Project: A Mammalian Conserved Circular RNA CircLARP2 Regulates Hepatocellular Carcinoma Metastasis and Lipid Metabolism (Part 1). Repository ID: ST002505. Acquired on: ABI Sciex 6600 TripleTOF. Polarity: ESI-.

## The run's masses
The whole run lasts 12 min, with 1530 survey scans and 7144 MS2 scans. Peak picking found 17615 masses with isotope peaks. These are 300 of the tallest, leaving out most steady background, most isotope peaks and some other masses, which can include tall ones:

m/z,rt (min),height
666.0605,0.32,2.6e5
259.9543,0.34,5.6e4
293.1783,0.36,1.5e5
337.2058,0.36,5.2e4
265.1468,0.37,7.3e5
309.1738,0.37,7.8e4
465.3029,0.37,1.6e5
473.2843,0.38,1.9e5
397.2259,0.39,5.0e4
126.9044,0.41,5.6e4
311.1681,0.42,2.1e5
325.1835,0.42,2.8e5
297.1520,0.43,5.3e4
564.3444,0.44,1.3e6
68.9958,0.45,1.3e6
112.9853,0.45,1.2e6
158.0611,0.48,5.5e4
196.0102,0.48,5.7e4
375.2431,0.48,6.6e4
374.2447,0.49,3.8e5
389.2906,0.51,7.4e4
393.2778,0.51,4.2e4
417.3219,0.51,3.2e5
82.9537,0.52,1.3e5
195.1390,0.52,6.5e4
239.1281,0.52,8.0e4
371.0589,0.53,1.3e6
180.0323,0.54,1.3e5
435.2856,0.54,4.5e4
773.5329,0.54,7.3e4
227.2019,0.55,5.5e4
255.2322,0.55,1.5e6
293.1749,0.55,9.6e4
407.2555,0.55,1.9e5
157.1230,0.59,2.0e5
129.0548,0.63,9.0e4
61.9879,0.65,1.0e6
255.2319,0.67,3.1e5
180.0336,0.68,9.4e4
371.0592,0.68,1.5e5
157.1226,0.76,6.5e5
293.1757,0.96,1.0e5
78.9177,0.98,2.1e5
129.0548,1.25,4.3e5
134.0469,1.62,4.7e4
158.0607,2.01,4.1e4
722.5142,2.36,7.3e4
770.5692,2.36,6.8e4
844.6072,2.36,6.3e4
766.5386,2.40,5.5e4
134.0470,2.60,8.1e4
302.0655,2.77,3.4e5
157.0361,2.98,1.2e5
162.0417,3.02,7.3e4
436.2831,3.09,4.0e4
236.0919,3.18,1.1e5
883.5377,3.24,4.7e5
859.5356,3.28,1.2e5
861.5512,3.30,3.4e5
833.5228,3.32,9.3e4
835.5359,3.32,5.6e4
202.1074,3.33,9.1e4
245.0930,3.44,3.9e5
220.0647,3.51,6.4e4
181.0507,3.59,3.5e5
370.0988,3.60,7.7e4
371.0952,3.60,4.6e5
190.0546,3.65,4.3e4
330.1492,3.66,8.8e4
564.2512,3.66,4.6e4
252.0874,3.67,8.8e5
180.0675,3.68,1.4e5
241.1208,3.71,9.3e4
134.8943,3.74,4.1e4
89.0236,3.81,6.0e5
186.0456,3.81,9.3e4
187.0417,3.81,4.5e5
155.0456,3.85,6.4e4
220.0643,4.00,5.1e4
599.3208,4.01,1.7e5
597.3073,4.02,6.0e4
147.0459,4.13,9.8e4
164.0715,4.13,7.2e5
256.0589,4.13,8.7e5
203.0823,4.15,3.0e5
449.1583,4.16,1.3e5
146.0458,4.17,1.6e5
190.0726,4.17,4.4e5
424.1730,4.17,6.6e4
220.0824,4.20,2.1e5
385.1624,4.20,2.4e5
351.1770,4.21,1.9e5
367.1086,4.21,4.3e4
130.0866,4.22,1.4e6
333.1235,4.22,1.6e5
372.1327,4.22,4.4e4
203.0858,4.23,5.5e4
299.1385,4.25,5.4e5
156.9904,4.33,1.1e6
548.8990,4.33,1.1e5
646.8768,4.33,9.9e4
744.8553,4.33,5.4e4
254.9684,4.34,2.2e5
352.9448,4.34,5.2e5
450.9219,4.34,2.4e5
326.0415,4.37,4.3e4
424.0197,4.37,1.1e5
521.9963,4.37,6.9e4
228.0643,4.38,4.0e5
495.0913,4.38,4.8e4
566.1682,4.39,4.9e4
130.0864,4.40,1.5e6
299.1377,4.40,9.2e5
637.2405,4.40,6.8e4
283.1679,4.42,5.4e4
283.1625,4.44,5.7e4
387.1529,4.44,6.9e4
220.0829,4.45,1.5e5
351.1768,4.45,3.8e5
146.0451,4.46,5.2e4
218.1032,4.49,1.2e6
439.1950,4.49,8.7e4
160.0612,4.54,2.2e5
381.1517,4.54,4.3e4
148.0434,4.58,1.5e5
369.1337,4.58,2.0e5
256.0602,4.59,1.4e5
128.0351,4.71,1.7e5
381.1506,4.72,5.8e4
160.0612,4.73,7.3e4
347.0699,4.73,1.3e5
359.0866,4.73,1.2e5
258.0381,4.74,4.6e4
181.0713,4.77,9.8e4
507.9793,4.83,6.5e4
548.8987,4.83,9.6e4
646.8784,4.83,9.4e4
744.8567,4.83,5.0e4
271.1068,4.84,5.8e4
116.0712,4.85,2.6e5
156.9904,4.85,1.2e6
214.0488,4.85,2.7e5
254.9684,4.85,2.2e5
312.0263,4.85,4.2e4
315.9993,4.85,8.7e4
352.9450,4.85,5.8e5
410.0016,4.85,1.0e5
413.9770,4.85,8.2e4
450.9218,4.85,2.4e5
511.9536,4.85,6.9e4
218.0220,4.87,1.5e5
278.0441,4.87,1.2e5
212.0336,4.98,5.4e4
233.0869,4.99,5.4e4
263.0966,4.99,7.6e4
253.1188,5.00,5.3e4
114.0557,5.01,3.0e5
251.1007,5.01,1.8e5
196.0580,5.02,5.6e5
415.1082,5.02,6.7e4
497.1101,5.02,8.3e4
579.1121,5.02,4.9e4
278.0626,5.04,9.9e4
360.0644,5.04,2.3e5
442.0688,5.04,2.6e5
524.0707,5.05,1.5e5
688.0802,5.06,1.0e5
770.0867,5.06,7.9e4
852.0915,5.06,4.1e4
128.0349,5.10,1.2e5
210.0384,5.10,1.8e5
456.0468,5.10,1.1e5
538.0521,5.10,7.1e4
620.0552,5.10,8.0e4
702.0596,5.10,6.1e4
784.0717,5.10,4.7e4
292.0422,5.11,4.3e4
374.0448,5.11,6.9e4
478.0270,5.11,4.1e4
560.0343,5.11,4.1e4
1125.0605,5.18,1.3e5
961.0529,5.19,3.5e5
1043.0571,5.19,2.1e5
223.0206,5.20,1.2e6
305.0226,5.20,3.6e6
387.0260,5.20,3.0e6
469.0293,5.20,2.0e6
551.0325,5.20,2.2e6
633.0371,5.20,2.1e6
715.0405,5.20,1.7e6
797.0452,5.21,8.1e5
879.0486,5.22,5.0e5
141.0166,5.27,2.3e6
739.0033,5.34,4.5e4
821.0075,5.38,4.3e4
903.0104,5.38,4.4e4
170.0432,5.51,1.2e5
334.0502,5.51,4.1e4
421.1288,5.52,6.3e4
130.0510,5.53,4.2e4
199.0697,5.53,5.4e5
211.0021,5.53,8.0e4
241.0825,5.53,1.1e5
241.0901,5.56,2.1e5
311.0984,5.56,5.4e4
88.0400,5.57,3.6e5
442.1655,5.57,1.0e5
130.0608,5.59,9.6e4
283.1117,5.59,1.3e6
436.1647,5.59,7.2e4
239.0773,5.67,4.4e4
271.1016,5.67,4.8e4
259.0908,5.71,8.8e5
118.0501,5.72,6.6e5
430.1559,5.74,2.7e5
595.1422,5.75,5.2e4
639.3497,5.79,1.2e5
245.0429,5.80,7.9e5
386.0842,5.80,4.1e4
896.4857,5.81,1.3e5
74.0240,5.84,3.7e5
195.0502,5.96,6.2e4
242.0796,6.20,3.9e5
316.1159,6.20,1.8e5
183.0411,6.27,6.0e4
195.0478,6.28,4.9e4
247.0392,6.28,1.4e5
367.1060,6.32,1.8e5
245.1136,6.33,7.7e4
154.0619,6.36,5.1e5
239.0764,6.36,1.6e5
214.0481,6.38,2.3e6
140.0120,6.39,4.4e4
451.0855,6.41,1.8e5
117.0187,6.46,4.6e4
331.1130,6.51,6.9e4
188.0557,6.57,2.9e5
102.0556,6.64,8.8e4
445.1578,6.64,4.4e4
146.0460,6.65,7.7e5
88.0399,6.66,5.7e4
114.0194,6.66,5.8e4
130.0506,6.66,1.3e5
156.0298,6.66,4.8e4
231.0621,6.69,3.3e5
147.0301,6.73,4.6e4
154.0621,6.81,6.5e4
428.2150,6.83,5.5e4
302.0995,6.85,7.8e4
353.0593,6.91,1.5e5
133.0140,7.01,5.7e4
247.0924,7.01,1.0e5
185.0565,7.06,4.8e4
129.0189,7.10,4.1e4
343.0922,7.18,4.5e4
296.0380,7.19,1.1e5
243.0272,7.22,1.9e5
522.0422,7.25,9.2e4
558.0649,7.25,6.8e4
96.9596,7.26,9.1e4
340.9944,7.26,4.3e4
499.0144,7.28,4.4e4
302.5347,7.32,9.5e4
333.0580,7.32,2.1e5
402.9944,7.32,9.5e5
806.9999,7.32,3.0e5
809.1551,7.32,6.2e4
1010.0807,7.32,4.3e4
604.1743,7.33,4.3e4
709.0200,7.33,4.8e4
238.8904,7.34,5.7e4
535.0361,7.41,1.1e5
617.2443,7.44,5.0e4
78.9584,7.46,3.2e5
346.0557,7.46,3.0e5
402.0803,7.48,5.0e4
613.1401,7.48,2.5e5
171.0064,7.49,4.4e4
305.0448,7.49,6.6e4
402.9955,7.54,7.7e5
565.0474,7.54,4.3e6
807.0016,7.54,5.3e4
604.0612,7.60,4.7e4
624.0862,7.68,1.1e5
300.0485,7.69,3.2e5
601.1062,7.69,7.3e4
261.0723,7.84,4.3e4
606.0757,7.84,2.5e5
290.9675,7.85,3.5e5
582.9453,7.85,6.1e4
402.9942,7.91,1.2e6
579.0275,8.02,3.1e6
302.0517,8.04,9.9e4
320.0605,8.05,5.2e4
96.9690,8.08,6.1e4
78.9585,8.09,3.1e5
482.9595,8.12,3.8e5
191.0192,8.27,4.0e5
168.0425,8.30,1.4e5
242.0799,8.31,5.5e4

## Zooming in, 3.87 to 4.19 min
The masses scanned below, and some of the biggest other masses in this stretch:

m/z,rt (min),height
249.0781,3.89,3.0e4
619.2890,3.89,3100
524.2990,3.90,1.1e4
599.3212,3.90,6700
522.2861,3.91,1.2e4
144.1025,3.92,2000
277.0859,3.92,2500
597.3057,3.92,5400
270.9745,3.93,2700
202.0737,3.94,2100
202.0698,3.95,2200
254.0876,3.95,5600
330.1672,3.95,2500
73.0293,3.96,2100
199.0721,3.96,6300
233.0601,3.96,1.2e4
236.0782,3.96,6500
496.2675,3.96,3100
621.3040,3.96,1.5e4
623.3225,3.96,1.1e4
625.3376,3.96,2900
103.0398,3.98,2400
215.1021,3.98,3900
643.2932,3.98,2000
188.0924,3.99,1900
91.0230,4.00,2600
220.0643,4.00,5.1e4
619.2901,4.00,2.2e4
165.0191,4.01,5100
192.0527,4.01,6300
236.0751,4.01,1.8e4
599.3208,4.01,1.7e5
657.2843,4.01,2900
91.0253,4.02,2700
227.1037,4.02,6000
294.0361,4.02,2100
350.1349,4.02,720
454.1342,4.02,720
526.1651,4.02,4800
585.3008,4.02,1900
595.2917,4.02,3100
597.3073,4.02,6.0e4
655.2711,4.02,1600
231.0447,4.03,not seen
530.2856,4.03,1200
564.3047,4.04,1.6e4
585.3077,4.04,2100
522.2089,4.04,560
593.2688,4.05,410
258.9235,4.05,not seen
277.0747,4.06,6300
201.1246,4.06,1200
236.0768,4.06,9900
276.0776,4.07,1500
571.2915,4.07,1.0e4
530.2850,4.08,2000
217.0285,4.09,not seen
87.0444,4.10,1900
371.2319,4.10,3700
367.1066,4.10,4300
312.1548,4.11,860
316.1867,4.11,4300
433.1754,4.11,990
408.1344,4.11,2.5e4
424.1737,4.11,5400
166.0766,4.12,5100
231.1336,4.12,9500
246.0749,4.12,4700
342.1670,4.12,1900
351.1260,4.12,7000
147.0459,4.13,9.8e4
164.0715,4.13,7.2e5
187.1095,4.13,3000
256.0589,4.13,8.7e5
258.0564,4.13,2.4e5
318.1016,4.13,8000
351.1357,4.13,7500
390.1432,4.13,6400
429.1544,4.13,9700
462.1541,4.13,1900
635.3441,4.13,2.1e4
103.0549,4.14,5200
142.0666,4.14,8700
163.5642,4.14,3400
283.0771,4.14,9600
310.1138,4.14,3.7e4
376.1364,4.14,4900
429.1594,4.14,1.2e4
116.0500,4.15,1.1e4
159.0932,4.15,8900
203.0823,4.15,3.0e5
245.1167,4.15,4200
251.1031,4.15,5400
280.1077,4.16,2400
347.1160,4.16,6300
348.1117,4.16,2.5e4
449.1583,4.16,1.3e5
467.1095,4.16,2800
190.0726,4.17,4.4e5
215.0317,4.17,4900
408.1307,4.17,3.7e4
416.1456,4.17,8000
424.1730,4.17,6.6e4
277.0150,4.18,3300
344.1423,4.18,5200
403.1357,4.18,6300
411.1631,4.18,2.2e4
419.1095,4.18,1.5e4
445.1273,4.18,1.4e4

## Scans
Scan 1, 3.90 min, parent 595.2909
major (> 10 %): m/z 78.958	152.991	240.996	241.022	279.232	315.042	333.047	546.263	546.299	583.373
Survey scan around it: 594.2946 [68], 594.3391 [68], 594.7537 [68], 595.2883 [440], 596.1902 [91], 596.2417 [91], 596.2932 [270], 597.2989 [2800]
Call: The ion is C27H48O12P-. (p = 0.99). Likely class: Glycerophospholipids.
Peak assignments: m/z 546.263 C26H43O10P-• | m/z 315.042 C16H12O5P- | m/z 279.232 C18H31O2- | m/z 78.958 O3P-

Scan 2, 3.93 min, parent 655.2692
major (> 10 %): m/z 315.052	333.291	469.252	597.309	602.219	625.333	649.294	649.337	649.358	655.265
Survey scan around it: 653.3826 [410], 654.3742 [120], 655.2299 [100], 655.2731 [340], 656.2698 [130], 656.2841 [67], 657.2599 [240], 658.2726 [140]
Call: Tentative composition C29H49ClO12P-. Another ion of the same compound would help confirm this. Some main peaks are unassigned, so the spectrum may be mixed.

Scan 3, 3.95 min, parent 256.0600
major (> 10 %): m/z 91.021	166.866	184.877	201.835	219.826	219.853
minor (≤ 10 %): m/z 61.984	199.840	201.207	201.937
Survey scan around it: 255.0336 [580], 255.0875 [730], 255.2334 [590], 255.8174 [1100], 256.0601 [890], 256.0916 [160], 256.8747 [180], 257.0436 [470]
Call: Tentative composition C8H15ClNO6-. This scan alone may not settle the call. Some main peaks are unassigned, so the spectrum may be mixed. The spectrum may be mixed.

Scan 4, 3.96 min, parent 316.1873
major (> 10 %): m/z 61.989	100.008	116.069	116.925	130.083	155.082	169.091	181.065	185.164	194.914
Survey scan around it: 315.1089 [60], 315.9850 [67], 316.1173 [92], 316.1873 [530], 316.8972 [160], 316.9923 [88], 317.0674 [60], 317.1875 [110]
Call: Tentative composition C14H26N3O5-. This scan alone may not settle the call. The spectrum may be mixed.

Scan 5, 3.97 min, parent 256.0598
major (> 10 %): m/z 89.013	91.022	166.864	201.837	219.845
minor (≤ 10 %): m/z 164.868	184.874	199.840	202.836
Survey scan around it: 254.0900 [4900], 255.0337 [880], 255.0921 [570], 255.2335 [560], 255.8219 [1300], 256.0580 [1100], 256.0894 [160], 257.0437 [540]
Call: Tentative composition C8H15ClNO6-. This scan alone may not settle the call. Some main peaks are unassigned, so the spectrum may be mixed. The spectrum may be mixed.

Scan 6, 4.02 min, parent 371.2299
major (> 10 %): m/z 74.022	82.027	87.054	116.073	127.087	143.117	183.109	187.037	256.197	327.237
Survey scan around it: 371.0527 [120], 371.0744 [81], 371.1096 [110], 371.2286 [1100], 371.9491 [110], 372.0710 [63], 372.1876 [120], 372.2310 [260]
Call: Tentative composition C17H31N4O5-.

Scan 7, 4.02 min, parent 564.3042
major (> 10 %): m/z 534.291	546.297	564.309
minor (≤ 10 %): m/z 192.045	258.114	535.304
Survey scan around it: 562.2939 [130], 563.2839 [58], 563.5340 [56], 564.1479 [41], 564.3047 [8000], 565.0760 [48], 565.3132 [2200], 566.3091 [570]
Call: Neutral losses: CH2O to 534.291. No confident formula. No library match.

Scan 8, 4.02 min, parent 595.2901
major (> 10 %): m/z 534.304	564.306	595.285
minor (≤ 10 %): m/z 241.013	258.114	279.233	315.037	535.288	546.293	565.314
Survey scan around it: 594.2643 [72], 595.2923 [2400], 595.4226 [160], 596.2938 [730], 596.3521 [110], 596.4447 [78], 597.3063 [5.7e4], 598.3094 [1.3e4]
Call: Lipid: LPI 18:2 (C27H49O12P, [M-H]-). Double-bond position and branching are not determined.
Peak assignments: m/z 595.285 C27H48O12P- precursor | m/z 279.233 C18H31O2-

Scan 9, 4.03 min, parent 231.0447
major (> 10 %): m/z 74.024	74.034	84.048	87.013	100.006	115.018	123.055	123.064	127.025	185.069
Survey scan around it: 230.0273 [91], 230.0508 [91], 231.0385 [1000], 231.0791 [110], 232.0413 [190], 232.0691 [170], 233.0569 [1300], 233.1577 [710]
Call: Ion C8H11N2O4S-, likely [M-H]- of C8H12N2O4S; structure open. (p = 0.89). Likely class: Carboxylic acids and derivatives. This scan alone may not settle the call.
Peak assignments: m/z 185.069 C8H11NO4-• | m/z 74.024 C2H4NO2-

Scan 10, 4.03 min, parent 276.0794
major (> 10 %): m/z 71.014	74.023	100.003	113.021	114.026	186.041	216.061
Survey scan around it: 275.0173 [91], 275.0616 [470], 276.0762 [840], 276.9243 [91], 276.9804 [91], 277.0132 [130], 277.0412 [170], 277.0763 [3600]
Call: Neutral losses: C6H10O5 to 114.026. Small ions: 71.014 C3H3O2-. No confident formula. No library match.

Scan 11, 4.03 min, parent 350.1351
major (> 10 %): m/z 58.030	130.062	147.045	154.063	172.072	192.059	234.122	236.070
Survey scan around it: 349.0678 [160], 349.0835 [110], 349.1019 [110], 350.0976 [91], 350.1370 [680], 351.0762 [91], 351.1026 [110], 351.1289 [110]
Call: Ranked ion formulas (unconfirmed): C16H20N3O6-, score 0.60. Assuming C16H20N3O6-: assigned product ions: 172.072 C6H10N3O3-, 147.045 C9H7O2-, 130.062 C4H8N3O2-, 58.030 C2H4NO-. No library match.

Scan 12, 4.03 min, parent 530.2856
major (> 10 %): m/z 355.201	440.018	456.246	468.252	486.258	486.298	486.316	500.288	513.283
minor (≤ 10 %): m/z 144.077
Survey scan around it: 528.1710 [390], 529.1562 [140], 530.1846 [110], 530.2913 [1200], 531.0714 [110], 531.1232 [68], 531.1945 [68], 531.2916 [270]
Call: Neutral losses: CO2 to 486.298. Small ions: 144.077 C5H10N3O2-. No confident formula. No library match.

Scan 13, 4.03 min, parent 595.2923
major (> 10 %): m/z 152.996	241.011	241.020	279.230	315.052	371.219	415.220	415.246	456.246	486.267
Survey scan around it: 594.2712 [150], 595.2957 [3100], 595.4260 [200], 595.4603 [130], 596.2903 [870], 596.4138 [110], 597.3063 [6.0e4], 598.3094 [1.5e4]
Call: LPI 18:2, C27H49O12P, [M-H]-; lysophosphatidylinositol by its class-specific fragments.
Peak assignments: m/z 371.219 C16H36O7P- | m/z 315.052 C16H11O7- | m/z 241.011 C6H10O8P- | m/z 152.996 C3H6O5P-

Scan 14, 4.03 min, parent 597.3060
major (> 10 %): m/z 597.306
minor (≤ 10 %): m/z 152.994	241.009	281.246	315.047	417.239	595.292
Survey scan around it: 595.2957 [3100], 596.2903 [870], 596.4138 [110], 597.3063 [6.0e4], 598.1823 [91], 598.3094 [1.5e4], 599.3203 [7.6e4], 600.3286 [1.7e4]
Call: The ion is C27H50O12P-. (p = 1.00). Likely class: Glycerophospholipids.
Peak assignments: m/z 597.306 C27H50O12P- precursor | m/z 417.239 C21H38O6P- | m/z 281.246 C18H33O2-

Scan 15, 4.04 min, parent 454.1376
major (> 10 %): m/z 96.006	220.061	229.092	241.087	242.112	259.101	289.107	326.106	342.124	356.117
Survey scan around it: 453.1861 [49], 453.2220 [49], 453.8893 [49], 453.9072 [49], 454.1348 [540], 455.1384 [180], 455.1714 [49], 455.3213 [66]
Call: No confident formula. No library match.

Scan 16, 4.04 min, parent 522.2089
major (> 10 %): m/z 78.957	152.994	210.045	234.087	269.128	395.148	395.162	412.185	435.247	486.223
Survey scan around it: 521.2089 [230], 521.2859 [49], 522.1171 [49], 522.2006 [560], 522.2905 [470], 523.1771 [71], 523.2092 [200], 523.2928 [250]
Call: No confident formula. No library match.

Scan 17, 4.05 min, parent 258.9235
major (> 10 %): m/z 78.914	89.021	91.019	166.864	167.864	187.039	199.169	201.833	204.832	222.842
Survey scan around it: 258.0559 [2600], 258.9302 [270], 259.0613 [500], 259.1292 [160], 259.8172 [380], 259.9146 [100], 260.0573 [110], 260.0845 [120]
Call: Reads as inorganic or metal-containing ion. (p = 0.65)

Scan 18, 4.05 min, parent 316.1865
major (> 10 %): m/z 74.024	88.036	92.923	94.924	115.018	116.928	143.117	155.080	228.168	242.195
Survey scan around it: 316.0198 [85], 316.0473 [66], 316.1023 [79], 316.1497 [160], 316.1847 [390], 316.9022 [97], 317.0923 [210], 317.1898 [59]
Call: Tentative composition C14H26N3O5-. This scan alone may not settle the call. Some main peaks are unassigned, so the spectrum may be mixed. The spectrum may be mixed.

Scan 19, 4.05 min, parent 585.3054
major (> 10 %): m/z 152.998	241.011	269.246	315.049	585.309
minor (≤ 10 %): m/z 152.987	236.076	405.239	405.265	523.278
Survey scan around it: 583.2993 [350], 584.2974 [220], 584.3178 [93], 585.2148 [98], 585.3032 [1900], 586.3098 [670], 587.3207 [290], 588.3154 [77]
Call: Fragments are those of a lysophosphatidylinositol. Mass fits LPI 17:0, C26H51O12P, as [M-H]-. Branching and the place of the chain on the backbone are not determined.
Peak assignments: m/z 585.309 C26H50O12P- precursor | m/z 405.265 C24H37O5- | m/z 405.239 C20H38O6P- | m/z 241.011 C6H10O8P-

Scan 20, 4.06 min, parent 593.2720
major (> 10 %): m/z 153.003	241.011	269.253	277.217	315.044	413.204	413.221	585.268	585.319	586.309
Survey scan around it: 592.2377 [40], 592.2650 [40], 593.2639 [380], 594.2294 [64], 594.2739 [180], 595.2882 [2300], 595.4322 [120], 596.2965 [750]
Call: lysophosphatidylinositol; LPI 18:3; C27H47O12P; [M-H]-. Double-bond position and branching are not determined.
Peak assignments: m/z 413.221 C21H33O8- | m/z 277.217 C18H29O2- | m/z 241.011 C6H10O8P-

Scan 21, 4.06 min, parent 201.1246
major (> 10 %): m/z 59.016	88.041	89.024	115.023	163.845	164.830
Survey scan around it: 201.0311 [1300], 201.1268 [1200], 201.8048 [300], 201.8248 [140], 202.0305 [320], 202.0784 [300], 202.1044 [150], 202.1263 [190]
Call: Ion C9H17N2O3-, likely [M-H]- of C9H18N2O3; structure open. Some main peaks are unassigned, so the spectrum may be mixed. The spectrum may be mixed.

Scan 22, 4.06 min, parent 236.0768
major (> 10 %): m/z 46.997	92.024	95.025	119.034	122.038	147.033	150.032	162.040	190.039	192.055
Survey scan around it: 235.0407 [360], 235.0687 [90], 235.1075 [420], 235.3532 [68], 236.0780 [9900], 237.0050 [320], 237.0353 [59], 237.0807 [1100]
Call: The ion is C9H10N5O3-. (p = 0.91).
Peak assignments: m/z 150.032 C6H4N3O2- (loss of C3H6N2O) | m/z 95.025 C4H3N2O-

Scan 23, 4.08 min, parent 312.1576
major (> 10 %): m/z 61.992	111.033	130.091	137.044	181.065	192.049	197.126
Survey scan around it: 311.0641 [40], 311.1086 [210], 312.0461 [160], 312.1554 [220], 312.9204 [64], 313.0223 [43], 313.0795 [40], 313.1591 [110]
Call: Tentative composition C12H24NO8-. The selected precursor is its M+2 isotope peak. The spectrum may be mixed.

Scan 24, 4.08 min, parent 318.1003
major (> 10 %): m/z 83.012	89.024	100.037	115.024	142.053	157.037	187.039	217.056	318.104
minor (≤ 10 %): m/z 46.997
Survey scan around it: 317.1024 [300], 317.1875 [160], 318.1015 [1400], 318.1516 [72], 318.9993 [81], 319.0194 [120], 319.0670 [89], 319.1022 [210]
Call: Small ions: 89.024 C3H5O3-. Possible markers: 89.024 (lactate). No confident formula. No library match.

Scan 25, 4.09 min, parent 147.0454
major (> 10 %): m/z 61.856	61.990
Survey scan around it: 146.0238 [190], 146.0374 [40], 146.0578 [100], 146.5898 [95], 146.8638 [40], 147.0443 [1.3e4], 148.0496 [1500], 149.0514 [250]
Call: Tentative composition C9H7O2-. Possibly formed in the source. Some main peaks are unassigned, so the spectrum may be mixed.

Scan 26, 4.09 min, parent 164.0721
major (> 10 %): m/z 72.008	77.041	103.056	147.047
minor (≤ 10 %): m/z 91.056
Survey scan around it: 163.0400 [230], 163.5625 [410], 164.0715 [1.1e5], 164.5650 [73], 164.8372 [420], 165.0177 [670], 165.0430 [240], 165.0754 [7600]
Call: The ion is C9H10NO2-. (p = 1.00).
Peak assignments: m/z 103.056 C8H7- (loss of CH3NO2) | m/z 91.056 C7H7- (loss of C2H3NO2) | m/z 77.041 C6H5- (loss of C3H5NO2) | m/z 72.008 C2H2NO2- (loss of C7H8)

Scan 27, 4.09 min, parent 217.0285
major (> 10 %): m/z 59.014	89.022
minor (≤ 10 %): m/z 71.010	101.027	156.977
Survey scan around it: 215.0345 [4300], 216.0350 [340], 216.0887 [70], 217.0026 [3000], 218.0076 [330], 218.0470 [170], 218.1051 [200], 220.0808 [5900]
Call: Small ions: 59.014 C2H3O2-. Ranked ion formulas (unconfirmed): C7H9N2O4S-, score 0.22. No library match.

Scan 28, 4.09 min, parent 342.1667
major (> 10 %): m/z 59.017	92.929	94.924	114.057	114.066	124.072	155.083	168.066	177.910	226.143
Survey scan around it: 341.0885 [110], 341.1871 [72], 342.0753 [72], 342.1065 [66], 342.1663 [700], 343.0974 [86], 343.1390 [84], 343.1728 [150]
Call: Small ions: 114.066 C4H8N3O-, 114.057 C5H8NO2-. No confident formula. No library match.

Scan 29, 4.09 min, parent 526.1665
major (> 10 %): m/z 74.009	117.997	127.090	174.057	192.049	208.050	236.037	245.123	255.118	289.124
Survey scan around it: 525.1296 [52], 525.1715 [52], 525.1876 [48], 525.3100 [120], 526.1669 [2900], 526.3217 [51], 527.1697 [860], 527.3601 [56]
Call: Ion C26H28N3O7S-, likely [M-H]- of C26H29N3O7S; structure open. This scan alone may not settle the call. (p = 0.74).
Peak assignments: m/z 245.123 C12H21O3S- | m/z 192.049 C10H10NOS- | m/z 174.057 C10H8NO2- | m/z 117.997 C3H4NO2S-
Possible structures for C26H29N3O7S [M-H]- (probability): CC1(C)SC(C(NC(=O)Cc2ccccc2)C(=O)O)N(C(=O)CNC(=O)Cc2ccccc2)C1C(=O)O 0.19 | something else 0.81

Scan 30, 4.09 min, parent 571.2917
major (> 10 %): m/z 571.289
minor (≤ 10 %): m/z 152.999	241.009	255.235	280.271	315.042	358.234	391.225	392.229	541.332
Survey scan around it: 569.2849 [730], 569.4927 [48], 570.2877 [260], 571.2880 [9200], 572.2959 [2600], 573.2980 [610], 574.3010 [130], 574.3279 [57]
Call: The ion is C25H48O12P-. This scan alone may not settle the call.

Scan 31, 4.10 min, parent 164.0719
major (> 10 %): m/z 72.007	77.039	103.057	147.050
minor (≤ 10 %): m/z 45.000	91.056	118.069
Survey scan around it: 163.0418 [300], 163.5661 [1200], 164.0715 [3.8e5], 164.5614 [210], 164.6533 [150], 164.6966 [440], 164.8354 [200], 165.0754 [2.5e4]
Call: The ion is C9H10NO2-. This scan alone may not settle the call. Some main peaks are unassigned, so the spectrum may be mixed.

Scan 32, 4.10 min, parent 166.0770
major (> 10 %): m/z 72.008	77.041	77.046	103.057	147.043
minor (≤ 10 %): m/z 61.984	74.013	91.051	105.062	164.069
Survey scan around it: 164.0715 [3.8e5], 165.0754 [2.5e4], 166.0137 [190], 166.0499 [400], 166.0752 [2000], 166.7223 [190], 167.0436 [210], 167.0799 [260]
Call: No confident formula. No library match. The spectrum may be mixed.

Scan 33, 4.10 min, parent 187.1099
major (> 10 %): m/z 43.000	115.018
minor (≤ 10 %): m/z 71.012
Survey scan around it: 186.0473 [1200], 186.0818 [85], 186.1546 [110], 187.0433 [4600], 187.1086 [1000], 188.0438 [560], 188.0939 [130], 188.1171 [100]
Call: Tentative composition C8H15N2O3-. Some main peaks are unassigned, so the spectrum may be mixed. The spectrum may be mixed.

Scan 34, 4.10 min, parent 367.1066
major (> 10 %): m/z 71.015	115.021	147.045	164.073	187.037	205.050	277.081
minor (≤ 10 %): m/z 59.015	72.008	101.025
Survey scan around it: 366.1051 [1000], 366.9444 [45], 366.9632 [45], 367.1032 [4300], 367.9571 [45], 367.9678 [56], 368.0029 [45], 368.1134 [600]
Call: Small ions: 101.025 C4H5O3-, 72.008 C2H2NO2-, 59.015 C2H3O2-. No confident formula. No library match.

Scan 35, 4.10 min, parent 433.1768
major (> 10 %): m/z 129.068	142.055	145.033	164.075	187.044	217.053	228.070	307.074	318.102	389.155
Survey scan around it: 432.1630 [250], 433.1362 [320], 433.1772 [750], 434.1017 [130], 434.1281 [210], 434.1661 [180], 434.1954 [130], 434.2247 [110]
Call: No confident formula. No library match.

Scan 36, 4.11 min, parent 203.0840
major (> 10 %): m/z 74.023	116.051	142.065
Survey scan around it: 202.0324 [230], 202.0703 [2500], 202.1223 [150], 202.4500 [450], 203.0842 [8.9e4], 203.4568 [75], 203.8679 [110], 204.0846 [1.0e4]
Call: [M-H]-, C11H12N2O2, NC(Cc1c[nH]c2ccccc12)C(=O)O, Tryptophan [level 2].
Peak assignments: m/z 116.051 C8H6N- from *c1c[nH]c2ccccc12

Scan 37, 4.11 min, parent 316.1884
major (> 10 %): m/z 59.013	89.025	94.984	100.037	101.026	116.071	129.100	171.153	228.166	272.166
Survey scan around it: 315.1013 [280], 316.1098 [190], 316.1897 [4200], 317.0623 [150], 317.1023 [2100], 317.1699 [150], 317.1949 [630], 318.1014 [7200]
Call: Tentative composition C14H26N3O5-.

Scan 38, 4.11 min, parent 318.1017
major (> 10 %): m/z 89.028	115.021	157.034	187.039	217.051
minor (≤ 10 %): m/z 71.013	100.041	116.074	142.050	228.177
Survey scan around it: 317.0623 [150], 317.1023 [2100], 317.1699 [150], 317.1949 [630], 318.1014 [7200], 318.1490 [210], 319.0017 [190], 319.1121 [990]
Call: Neutral losses: C8H13NO5 to 115.021. Ranked ion formulas (unconfirmed): C13H20NO6S-, score 0.73. Top candidate: [M-H]- of C13H21NO6S. Assuming C13H20NO6S-: assigned product ions: 217.051 C12H9O4-, 187.039 C11H7O3-, 157.034 C7H9O2S-, 142.050 C6H8NO3-, 115.021 C5H7OS-, 100.041 C4H6NO2-, 71.013 C3H3O2-. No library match.

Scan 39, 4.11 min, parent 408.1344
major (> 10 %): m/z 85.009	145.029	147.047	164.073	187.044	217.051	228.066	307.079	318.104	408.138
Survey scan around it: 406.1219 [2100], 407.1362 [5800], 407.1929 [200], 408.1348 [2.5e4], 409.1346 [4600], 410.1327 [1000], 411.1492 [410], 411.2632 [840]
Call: No confident formula. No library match.

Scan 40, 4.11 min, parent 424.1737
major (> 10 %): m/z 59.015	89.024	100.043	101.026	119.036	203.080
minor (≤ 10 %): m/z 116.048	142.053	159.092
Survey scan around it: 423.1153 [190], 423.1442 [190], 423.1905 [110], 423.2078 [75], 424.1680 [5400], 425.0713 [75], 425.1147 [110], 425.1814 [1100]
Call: Tentative composition C19H26N3O8-. (p = 0.67).
Peak assignments: m/z 159.092 C10H11N2- | m/z 119.036 C4H7O4- | m/z 89.024 C3H5O3- | m/z 59.015 C2H3O2-

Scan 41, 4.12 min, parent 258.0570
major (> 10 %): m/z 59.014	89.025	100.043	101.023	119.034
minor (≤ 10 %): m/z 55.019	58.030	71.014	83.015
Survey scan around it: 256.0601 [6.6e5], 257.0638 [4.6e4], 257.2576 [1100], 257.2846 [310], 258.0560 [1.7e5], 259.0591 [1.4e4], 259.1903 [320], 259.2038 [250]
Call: Tentative composition C8H15ClNO6-. The selected precursor is its M+2 isotope peak. (p = 0.68)

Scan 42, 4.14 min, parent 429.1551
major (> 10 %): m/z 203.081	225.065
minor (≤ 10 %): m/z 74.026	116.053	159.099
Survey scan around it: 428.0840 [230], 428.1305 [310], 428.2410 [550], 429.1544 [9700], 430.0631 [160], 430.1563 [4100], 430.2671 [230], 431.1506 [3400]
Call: Comes out with scan 36, and together they fit one molecule, C11H12N2O2, as [M-H]- there and [2M+Na-2H]- here. [2M+Na-2H]- of Tryptophan (C11H12N2O2); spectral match. c1cccc2[nH]cc(CC(N)C(=O)O)c12 Isomers are not excluded.
Peak assignments: m/z 203.081 C9H12N2NaO2-

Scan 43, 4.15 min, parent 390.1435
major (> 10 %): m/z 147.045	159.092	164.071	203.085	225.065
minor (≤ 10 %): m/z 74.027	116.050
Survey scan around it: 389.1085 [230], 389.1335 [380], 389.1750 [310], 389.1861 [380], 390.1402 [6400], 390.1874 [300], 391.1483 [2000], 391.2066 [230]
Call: Tentative composition C16H24NO10-. Another ion of the same compound would help confirm this. (p = 0.79).
Peak assignments: m/z 225.065 C10H11NO5-• | m/z 164.071 C9H10NO2- | m/z 147.045 C9H7O2- | m/z 116.050 C8H6N-

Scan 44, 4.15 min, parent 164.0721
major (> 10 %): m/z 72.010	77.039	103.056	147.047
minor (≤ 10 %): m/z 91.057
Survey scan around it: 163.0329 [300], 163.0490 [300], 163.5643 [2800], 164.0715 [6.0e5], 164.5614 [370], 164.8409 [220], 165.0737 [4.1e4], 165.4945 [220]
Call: The ion is C9H10NO2-. (p = 1.00).
Peak assignments: m/z 103.056 C8H7- (loss of CH3NO2) | m/z 77.039 C6H5- (loss of C3H5NO2) | m/z 72.010 C2H2NO2- (loss of C7H8)

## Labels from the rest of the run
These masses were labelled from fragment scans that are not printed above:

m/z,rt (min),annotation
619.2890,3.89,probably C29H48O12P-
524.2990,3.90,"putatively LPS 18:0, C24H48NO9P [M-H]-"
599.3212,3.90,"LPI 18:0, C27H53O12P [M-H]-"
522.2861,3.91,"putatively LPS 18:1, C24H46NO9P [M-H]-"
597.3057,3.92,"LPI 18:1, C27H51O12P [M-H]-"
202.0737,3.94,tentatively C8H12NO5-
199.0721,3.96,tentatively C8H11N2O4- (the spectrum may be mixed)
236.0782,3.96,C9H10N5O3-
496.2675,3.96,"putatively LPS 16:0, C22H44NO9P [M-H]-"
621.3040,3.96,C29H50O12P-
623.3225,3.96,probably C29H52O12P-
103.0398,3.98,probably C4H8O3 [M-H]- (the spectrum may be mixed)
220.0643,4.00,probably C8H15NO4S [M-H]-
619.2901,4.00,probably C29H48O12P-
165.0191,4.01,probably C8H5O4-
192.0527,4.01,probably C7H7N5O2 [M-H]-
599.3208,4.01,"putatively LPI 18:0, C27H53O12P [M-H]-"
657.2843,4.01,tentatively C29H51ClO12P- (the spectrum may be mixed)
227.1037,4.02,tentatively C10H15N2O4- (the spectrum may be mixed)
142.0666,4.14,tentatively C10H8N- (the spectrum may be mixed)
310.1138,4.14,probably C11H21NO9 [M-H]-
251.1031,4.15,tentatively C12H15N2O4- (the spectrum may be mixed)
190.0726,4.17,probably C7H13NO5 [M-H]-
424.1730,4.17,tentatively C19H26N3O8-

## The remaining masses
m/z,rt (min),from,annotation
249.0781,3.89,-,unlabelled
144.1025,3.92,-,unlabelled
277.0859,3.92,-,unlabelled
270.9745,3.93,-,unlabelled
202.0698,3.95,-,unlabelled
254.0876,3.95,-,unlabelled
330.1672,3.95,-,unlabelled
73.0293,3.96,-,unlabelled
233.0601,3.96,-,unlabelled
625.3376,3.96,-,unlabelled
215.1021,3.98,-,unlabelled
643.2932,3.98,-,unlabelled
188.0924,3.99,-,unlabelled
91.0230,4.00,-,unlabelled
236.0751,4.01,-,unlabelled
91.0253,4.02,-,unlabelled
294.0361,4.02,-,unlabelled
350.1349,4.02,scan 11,unlabelled
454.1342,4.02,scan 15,unlabelled
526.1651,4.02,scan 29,probably C26H29N3O7S [M-H]-
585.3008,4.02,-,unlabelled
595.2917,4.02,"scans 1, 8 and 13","LPI 18:2, C27H49O12P [M-H]-"
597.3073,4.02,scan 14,C27H50O12P-
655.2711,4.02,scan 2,tentatively C29H49ClO12P- (the spectrum may be mixed)
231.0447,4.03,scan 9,"probably C8H12N2O4S [M-H]- (not in the survey scan, so doubtful)"
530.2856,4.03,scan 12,unlabelled
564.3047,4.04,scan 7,unlabelled
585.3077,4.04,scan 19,"LPI 17:0, C26H51O12P [M-H]-"
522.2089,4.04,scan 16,unlabelled
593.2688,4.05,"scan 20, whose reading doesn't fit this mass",unlabelled
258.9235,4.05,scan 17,"probably an inorganic or metal-containing ion (not in the survey scan, so doubtful)"
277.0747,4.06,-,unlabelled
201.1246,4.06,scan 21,probably C9H18N2O3 [M-H]- (the spectrum may be mixed)
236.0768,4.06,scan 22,C9H10N5O3-
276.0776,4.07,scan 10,unlabelled
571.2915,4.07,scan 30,probably C25H48O12P-
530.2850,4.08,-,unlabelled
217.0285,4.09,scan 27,unlabelled
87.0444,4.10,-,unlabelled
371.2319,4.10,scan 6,tentatively C17H31N4O5-
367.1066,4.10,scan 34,unlabelled
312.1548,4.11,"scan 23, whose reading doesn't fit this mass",unlabelled
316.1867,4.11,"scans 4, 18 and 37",tentatively C14H26N3O5- (the spectrum may be mixed)
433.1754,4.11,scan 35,unlabelled
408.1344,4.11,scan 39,unlabelled
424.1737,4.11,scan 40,tentatively C19H26N3O8-
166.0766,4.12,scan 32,unlabelled
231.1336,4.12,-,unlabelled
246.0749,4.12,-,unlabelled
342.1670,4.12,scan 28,unlabelled
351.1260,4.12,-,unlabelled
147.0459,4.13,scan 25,tentatively C9H7O2- (the spectrum may be mixed)
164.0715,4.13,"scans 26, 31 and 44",C9H10NO2-
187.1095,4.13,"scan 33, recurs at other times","tentatively C8H15N2O3- (the spectrum may be mixed) (perhaps background, or a peak's tail)"
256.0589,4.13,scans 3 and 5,tentatively C8H15ClNO6- (the spectrum may be mixed)
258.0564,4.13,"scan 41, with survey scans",probably an isotope peak of 256.0589
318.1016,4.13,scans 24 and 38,unlabelled
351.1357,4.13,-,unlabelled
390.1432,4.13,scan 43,tentatively C16H24NO10-
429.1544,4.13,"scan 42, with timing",probably [2M+Na-2H]- of the molecule that gives 203.0823 (putatively Tryptophan)
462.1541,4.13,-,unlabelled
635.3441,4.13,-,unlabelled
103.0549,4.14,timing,probably an in-source fragment of the molecule that gives 164.0715 (C9H10NO2-)
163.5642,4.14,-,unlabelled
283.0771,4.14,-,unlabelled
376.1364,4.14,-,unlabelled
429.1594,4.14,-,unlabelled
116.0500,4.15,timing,probably an in-source fragment of the molecule that gives 203.0823 (putatively Tryptophan)
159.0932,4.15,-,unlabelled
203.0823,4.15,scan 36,"putatively Tryptophan, C11H12N2O2 [M-H]-"
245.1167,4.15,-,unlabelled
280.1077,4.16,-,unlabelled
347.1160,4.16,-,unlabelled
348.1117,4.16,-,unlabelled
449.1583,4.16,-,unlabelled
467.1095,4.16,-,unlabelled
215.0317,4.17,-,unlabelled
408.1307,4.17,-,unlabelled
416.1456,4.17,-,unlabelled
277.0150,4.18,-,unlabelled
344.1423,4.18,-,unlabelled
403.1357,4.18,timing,probably [2M+Na-2H]- of the molecule that gives 190.0726 (C7H13NO5)
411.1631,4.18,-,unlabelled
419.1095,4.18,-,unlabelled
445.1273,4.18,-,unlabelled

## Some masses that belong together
- At 4.15 min, 3 masses probably come from one molecule, putatively Tryptophan (C11H12N2O2): 203.0823 [M-H]-, 429.1544 [2M+Na-2H]- and 116.0500 fragment.
- At 4.17 min, 2 masses probably come from one molecule, C7H13NO5: 190.0726 [M-H]- and 403.1357 [2M+Na-2H]-.